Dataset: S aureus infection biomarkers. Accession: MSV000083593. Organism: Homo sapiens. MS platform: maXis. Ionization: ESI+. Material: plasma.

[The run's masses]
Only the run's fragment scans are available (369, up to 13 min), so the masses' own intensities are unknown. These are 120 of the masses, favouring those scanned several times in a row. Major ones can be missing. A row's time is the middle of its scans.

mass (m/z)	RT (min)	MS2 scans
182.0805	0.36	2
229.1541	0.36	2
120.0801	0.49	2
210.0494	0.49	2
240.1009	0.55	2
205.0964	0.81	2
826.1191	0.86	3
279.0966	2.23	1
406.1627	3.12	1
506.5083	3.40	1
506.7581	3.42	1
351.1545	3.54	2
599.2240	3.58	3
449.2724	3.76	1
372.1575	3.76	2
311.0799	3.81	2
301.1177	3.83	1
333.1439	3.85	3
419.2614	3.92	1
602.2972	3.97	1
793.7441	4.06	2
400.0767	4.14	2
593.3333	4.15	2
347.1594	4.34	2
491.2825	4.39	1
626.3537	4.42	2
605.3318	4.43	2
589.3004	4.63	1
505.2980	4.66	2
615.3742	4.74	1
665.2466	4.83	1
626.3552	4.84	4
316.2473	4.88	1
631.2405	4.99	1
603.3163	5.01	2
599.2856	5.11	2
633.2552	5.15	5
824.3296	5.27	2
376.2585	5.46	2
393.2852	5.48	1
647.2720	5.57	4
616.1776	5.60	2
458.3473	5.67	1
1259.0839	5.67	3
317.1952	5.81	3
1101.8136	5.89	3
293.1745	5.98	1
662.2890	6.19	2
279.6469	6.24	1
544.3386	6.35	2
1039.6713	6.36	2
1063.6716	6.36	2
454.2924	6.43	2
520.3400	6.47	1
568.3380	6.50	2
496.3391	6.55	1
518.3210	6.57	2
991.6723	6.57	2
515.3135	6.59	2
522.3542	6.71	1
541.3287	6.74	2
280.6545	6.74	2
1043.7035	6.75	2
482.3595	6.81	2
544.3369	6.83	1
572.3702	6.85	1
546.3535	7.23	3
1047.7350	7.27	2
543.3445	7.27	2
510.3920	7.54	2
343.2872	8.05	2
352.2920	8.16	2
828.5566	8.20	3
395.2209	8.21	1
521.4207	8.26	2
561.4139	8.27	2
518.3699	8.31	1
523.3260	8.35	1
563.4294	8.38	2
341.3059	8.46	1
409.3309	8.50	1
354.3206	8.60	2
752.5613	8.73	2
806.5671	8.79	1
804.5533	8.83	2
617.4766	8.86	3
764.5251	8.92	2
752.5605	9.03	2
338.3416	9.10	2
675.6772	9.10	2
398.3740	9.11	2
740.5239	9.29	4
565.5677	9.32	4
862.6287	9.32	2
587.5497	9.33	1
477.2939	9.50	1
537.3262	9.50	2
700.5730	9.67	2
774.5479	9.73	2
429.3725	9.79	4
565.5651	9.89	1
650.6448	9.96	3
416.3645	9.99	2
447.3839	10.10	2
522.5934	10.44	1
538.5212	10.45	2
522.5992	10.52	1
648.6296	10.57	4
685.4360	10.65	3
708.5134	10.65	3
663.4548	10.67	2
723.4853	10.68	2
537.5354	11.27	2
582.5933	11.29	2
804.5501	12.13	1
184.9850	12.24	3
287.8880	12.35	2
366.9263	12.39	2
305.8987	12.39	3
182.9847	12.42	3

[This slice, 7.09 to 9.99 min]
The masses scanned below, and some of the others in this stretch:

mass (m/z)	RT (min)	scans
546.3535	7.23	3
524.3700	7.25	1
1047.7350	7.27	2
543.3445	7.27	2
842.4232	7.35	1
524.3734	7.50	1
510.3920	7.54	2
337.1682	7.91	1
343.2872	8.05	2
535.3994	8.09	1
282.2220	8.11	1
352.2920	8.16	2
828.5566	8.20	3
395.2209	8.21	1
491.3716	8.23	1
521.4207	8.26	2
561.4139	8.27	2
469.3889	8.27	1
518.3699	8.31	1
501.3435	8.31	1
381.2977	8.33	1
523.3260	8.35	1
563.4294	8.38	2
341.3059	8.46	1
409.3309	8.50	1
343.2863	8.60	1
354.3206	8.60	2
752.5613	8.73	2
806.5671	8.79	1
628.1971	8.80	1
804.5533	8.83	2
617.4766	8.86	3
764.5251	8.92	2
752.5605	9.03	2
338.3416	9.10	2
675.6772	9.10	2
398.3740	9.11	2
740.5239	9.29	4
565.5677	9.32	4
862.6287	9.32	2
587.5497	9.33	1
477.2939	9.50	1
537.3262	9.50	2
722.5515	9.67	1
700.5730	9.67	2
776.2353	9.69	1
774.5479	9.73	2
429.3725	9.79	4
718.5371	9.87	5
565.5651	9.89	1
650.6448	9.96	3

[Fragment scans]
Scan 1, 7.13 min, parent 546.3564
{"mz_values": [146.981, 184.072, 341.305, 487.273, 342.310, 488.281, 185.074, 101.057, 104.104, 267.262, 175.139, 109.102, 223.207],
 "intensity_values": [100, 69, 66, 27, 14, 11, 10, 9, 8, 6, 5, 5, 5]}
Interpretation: Likely the lipid LPC 18:0 (C26H54NO7P, [M+Na]+). (p = 0.78).
Peaks:
  341.305 C21H41O3+
  146.981 C2H5NaO4P+
  109.102 C8H13+

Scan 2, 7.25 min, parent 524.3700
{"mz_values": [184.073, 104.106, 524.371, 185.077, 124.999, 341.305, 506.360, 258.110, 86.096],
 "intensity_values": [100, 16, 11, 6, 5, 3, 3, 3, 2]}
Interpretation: Comes out with scan 1, and the two masses fit one molecule, C26H54NO7P, as [M+Na]+ there and [M+H]+ here. [M+H]+ of LPC 18:0, C26H54NO7P (rule-based lipid annotation). The spectrum gives chain length, not branching or attachment site.
Peaks:
  524.371 C26H55NO7P+ (precursor)
  184.073 C5H15NO4P+
  124.999 C2H6O4P+
  104.106 C5H14NO+

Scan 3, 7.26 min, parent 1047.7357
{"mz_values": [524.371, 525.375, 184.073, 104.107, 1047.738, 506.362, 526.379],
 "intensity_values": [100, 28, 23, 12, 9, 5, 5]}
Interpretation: Comes out with scan 1, and the two masses fit one molecule, C26H54NO7P, as [M+Na]+ there and [2M+H]+ here. So this ion is probably C52H109N2O14P2+.

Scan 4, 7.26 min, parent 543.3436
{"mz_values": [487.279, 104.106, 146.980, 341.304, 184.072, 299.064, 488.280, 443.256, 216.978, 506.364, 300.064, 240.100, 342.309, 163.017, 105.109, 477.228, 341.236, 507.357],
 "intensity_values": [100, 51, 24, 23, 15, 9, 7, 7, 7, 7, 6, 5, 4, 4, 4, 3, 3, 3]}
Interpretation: Mass differences fit C4H8 to 487.279. Fragments with one fitting formula: 104.106 C5H14NO+. Tentative formulas, best first: C31H47N2O6+ 0.08. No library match.

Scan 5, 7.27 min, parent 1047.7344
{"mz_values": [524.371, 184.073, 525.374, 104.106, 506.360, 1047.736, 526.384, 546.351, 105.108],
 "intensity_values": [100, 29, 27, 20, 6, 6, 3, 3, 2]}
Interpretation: Appears at about the same time as scan 1, and the two masses fit one molecule, C26H54NO7P, as [M+Na]+ there and [2M+H]+ here. So this ion is probably C52H109N2O14P2+.

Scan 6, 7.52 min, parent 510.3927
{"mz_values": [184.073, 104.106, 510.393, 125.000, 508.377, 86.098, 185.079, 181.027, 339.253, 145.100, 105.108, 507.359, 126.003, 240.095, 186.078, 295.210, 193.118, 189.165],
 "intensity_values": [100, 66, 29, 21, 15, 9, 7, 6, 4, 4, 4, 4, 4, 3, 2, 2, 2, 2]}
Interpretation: Likely the lipid LPC O-18:0 (C26H56NO6P, [M+H]+). (p = 0.75).
Peaks:
  510.393 C26H57NO6P+ (precursor)
  184.073 C5H15NO4P+
  125.000 C2H6O4P+
  104.106 C5H14NO+

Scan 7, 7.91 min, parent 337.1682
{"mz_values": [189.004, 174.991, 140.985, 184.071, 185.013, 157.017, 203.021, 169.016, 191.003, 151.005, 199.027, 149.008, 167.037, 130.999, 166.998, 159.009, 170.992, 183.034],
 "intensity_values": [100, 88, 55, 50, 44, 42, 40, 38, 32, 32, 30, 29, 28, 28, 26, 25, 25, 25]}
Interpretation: Reads as metal adduct ion. This scan alone may not settle the call. (p = 0.51)

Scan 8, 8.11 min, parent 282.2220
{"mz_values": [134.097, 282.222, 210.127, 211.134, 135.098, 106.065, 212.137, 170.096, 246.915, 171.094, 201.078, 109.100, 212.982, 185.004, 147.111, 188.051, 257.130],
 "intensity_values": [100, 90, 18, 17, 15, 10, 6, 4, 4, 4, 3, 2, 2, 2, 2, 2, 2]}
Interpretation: [M+H]+ of C20H27N; best candidate, uncertain: N-phenyl-4-(2,4,4-trimethylpentan-2-yl)aniline, CC(C)(C)CC(C)(C)c1ccc(Nc2ccccc2)cc1. (p = 0.56).
Peaks:
  282.222 C20H28N+ (precursor)
  211.134 C15H17N+•
  210.127 C15H16N+ (loss of C5H12)
  170.096 C12H12N+ (loss of C8H16)
  134.097 C9H12N+ (loss of C11H16)
  106.065 C7H8N+ (loss of C13H20)
Ranked candidates for C20H27N [M+H]+:
  N-phenyl-4-(2,4,4-trimethylpentan-2-yl)aniline, CC(C)(C)CC(C)(C)c1ccc(Nc2ccccc2)cc1 (0.56)
  DBDPA, CC(C)(C)c1ccc(Nc2ccc(C(C)(C)C)cc2)cc1 (0.10)
  4-(2-methylheptan-2-yl)-N-phenylaniline, CCCCCC(C)(C)c1ccc(Nc2ccccc2)cc1 (0.06)
  something else (0.28)

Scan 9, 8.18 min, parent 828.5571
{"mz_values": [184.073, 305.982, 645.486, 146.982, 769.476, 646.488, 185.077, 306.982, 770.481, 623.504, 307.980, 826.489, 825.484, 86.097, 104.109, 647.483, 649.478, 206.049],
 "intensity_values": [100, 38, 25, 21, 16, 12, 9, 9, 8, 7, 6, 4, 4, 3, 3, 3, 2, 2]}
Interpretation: Tentative composition C46H80NNaO8P+. (p = 0.89).
Peaks:
  769.476 C43H71NaO8P+ (loss of C3H9N)
  146.982 C2H5NaO4P+

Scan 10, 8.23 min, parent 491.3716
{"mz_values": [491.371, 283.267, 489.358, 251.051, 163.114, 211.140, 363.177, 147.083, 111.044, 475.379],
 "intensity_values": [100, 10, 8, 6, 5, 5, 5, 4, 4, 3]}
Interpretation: Tentative composition C30H51O5+.

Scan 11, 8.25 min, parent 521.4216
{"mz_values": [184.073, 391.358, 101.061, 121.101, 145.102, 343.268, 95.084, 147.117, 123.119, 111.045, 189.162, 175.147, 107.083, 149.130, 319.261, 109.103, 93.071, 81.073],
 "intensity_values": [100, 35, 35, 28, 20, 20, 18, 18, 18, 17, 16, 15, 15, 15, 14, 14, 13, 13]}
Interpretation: Fragments with one fitting formula: 147.117 C11H15+, 121.101 C9H13+. No formula scored well. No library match.

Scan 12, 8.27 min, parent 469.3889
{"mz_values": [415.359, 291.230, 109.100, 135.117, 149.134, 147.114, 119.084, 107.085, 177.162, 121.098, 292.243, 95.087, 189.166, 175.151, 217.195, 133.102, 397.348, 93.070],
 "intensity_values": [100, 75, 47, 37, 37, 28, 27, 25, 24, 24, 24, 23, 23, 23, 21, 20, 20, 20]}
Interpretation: Tentative composition C28H53O5+. This scan alone may not settle the call.

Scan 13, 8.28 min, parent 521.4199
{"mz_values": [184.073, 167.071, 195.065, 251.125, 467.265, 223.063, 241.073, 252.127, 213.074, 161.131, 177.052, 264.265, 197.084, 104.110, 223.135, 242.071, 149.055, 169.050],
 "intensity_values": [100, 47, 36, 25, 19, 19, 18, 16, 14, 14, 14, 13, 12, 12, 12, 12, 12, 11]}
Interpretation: Fragments with one fitting formula: 161.131 C12H17+. No formula scored well. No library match.

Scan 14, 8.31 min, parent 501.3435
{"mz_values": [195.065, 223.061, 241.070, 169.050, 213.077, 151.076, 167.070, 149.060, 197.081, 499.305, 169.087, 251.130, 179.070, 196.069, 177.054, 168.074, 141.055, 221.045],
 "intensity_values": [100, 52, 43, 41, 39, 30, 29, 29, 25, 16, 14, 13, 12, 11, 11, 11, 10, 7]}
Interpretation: Tentative composition C27H49O8+. This ion alone may not settle the call. (p = 0.82).
Peaks:
  241.070 C11H13O6+
  197.081 C10H13O4+
  195.065 C10H11O4+
  179.070 C10H11O3+
  177.054 C10H9O3+
  169.050 C8H9O4+
  167.070 C9H11O3+
  151.076 C9H11O2+
  141.055 C7H9O3+

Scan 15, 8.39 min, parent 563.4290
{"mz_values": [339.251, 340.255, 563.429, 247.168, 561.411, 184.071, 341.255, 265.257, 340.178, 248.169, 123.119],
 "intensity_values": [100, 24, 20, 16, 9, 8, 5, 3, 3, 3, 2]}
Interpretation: Tentative composition C32H60NaO6+. (p = 0.59).
Peaks:
  563.429 C32H60NaO6+ (precursor)
  247.168 C16H23O2+

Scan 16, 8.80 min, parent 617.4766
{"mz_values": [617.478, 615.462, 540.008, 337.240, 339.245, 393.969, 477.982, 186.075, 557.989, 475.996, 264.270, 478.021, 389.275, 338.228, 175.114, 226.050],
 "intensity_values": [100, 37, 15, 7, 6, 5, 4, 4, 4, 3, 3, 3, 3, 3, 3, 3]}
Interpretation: Tentative composition C36H66NaO6+. This scan alone may not settle the call.

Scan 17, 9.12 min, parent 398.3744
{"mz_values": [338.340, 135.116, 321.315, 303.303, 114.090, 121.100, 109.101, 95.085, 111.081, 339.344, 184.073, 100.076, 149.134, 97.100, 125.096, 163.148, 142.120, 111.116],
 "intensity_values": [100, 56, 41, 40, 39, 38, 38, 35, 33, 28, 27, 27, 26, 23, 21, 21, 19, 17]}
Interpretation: Fragments with one fitting formula: 163.148 C12H19+, 111.116 C8H15+, 111.081 C7H11O+, 109.101 C8H13+, 100.076 C5H10NO+, 97.100 C7H13+. Tentative formulas, best first: C23H48N3O2+ 0.23. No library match.

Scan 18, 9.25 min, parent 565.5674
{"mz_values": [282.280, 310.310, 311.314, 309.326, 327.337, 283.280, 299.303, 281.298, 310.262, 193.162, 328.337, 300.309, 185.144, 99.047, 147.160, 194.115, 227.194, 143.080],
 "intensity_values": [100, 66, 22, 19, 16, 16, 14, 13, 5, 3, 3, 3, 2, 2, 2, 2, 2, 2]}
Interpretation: Composition C36H73N2O2+; not identified further. This scan alone may not settle the call.

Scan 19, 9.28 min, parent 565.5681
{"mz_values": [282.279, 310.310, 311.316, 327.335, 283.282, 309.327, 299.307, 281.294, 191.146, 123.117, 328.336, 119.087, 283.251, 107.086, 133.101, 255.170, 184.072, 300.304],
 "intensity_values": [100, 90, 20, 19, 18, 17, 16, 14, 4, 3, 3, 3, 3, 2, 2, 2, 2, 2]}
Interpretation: Likely N-[2-(hexadecanoylamino)ethyl]octadecanamide, CCCCCCCCCCCCCCCCCC(=O)NCCNC(=O)CCCCCCCCCCCCCCC or a close isomer (C36H72N2O2, [M+H]+). (p = 0.73).
Peaks:
  327.335 C20H43N2O+
  310.310 C20H40NO+
  309.327 C20H41N2+
  282.279 C18H36NO+
  281.294 C18H37N2+

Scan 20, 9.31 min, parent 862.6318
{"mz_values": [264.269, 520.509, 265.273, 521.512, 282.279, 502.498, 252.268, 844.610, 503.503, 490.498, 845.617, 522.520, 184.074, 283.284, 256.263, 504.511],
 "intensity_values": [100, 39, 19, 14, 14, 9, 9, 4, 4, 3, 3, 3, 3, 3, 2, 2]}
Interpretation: A weak lead: Hex2Cer 34:1;O2, C46H87NO13, [M+H]+. (p = 0.62).
Peaks:
  844.610 C46H86NO12+ (loss of H2O)
  520.509 C34H66NO2+
  502.498 C34H64NO+
  282.279 C18H36NO+
  264.269 C18H34N+
  252.268 C17H34N+

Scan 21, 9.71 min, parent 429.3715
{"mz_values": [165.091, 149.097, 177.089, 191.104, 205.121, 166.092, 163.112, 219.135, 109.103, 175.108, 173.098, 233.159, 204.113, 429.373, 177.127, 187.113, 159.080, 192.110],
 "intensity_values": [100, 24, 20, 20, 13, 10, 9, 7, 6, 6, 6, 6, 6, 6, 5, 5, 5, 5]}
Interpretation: Composition C29H49O2+; not identified further. (p = 0.98).
Peaks:
  429.373 C29H49O2+ (precursor)
  205.121 C13H17O2+
  191.104 C12H15O2+
  177.127 C12H17O+
  177.089 C11H13O2+
  165.091 C10H13O2+
  163.112 C11H15O+
  159.080 C11H11O+
Ranked candidates for C29H48O2 [M+H]+:
  Cc1c(C)c2c(c(C)c1O)CCC(C)(C=CCC(C)CCCC(C)CCCC(C)C)O2 (0.26)
  something else (0.74)

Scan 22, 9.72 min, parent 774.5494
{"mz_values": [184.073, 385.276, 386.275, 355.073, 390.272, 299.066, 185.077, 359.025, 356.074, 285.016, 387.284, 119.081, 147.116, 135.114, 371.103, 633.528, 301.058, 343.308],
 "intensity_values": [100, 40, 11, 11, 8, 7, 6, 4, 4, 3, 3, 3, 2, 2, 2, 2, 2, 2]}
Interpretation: Composition C45H77NO7P+; not identified further. (p = 0.99). Likely class: Glycerophospholipids.
Peaks:
  390.272 C20H41NO4P+
  385.276 C28H35N+•
  299.066 C13H16O6P+
  184.073 C5H15NO4P+

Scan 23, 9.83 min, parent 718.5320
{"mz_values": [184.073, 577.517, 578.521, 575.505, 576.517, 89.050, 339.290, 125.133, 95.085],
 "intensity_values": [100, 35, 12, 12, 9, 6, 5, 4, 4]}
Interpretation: Composition C39H77NO8P+; not identified further. (p = 1.00). Likely class: Glycerophospholipids.
Peaks:
  577.517 C37H69O4+ (loss of C2H8NO4P)
  575.505 C37H67O4+
  184.073 C5H15NO4P+

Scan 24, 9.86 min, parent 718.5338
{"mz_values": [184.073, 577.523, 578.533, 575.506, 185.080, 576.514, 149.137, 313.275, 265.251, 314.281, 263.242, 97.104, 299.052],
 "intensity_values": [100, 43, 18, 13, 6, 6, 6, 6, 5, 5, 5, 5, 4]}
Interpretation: Lipid: PC 31:1 (C39H76NO8P, [M+H]+).
Peaks:
  314.281 C22H36N+
  265.251 C18H33O+
  185.080 C9H13O4+

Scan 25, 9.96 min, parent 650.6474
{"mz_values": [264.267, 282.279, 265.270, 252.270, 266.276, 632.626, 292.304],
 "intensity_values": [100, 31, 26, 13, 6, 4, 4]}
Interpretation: The fragments point to ceramide: Cer 18:1;O2/24:0, C42H83NO3, [M+H]+.
Peaks:
  282.279 C18H36NO+
  264.267 C18H34N+

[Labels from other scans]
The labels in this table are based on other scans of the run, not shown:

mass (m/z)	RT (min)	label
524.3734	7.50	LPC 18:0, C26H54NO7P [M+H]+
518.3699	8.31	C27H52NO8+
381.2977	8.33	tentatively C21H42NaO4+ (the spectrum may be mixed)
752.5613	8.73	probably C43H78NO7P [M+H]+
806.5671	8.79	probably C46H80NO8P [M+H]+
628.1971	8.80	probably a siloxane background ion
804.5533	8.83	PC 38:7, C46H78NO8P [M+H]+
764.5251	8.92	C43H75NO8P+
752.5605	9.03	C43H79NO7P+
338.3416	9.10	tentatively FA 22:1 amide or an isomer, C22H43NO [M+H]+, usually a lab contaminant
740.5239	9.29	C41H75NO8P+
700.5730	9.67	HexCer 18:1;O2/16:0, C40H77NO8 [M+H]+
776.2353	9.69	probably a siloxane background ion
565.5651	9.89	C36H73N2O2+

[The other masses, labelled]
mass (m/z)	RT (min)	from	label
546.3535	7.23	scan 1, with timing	probably [M+Na]+ of the molecule that gives 524.3700 (LPC 18:0)
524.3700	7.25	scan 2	LPC 18:0, C26H54NO7P [M+H]+
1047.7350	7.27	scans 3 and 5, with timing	probably [2M+H]+ of the molecule that gives 524.3700 (LPC 18:0)
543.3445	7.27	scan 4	unlabelled
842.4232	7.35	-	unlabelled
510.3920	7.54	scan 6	likely LPC O-18:0, C26H56NO6P [M+H]+
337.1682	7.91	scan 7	probably a metal adduct ion
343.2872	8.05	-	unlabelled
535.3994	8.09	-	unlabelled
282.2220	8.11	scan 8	tentatively N-phenyl-4-(2,4,4-trimethylpentan-2-yl)aniline, C20H27N [M+H]+, usually a lab contaminant
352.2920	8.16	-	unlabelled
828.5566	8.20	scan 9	tentatively C46H80NNaO8P+
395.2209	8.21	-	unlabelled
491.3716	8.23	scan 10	tentatively C30H51O5+
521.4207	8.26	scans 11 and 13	unlabelled
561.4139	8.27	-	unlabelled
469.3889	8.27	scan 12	tentatively C28H53O5+
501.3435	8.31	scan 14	tentatively C27H49O8+
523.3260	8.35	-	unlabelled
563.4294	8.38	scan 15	tentatively C32H60NaO6+
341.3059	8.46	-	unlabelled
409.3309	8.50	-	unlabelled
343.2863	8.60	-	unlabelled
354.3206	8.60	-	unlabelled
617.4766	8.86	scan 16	tentatively C36H66NaO6+
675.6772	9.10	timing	probably [2M+H]+ of the molecule that gives 338.3416 (tentatively FA 22:1 amide or an isomer), usually a lab contaminant
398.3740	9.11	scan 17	unlabelled
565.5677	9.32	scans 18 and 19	likely N-[2-(hexadecanoylamino)ethyl]octadecanamide or an isomer, C36H72N2O2 [M+H]+, usually a lab contaminant
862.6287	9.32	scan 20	tentatively Hex2Cer 34:1;O2, C46H87NO13 [M+H]+
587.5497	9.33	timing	probably [M+Na]+ of the molecule that gives 565.5677 (likely N-[2-(hexadecanoylamino)ethyl]octadecanamide or an isomer), usually a lab contaminant
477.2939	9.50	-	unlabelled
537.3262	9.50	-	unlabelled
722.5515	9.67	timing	probably [M+Na]+ of the molecule that gives 700.5730 (HexCer 18:1;O2/16:0)
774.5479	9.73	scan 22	C45H77NO7P+
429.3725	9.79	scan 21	C29H49O2+
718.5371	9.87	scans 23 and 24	PC 31:1, C39H76NO8P [M+H]+
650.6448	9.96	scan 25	Cer 18:1;O2/24:0, C42H83NO3 [M+H]+

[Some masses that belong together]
- At 7.25 min, 3 masses probably come from one molecule, LPC 18:0 (C26H54NO7P): 524.3700 [M+H]+, 546.3535 [M+Na]+ and 1047.7350 [2M+H]+.
- At 9.10 min, 2 masses probably come from one molecule, tentatively FA 22:1 amide or an isomer (C22H43NO), usually a lab contaminant: 338.3416 [M+H]+ and 675.6772 [2M+H]+.
- At 9.32 min, 2 masses probably come from one molecule, likely N-[2-(hexadecanoylamino)ethyl]octadecanamide or an isomer (C36H72N2O2), usually a lab contaminant: 565.5677 [M+H]+ and 587.5497 [M+Na]+.
- At 9.67 min, 2 masses probably come from one molecule, HexCer 18:1;O2/16:0 (C40H77NO8): 700.5730 [M+H]+ and 722.5515 [M+Na]+.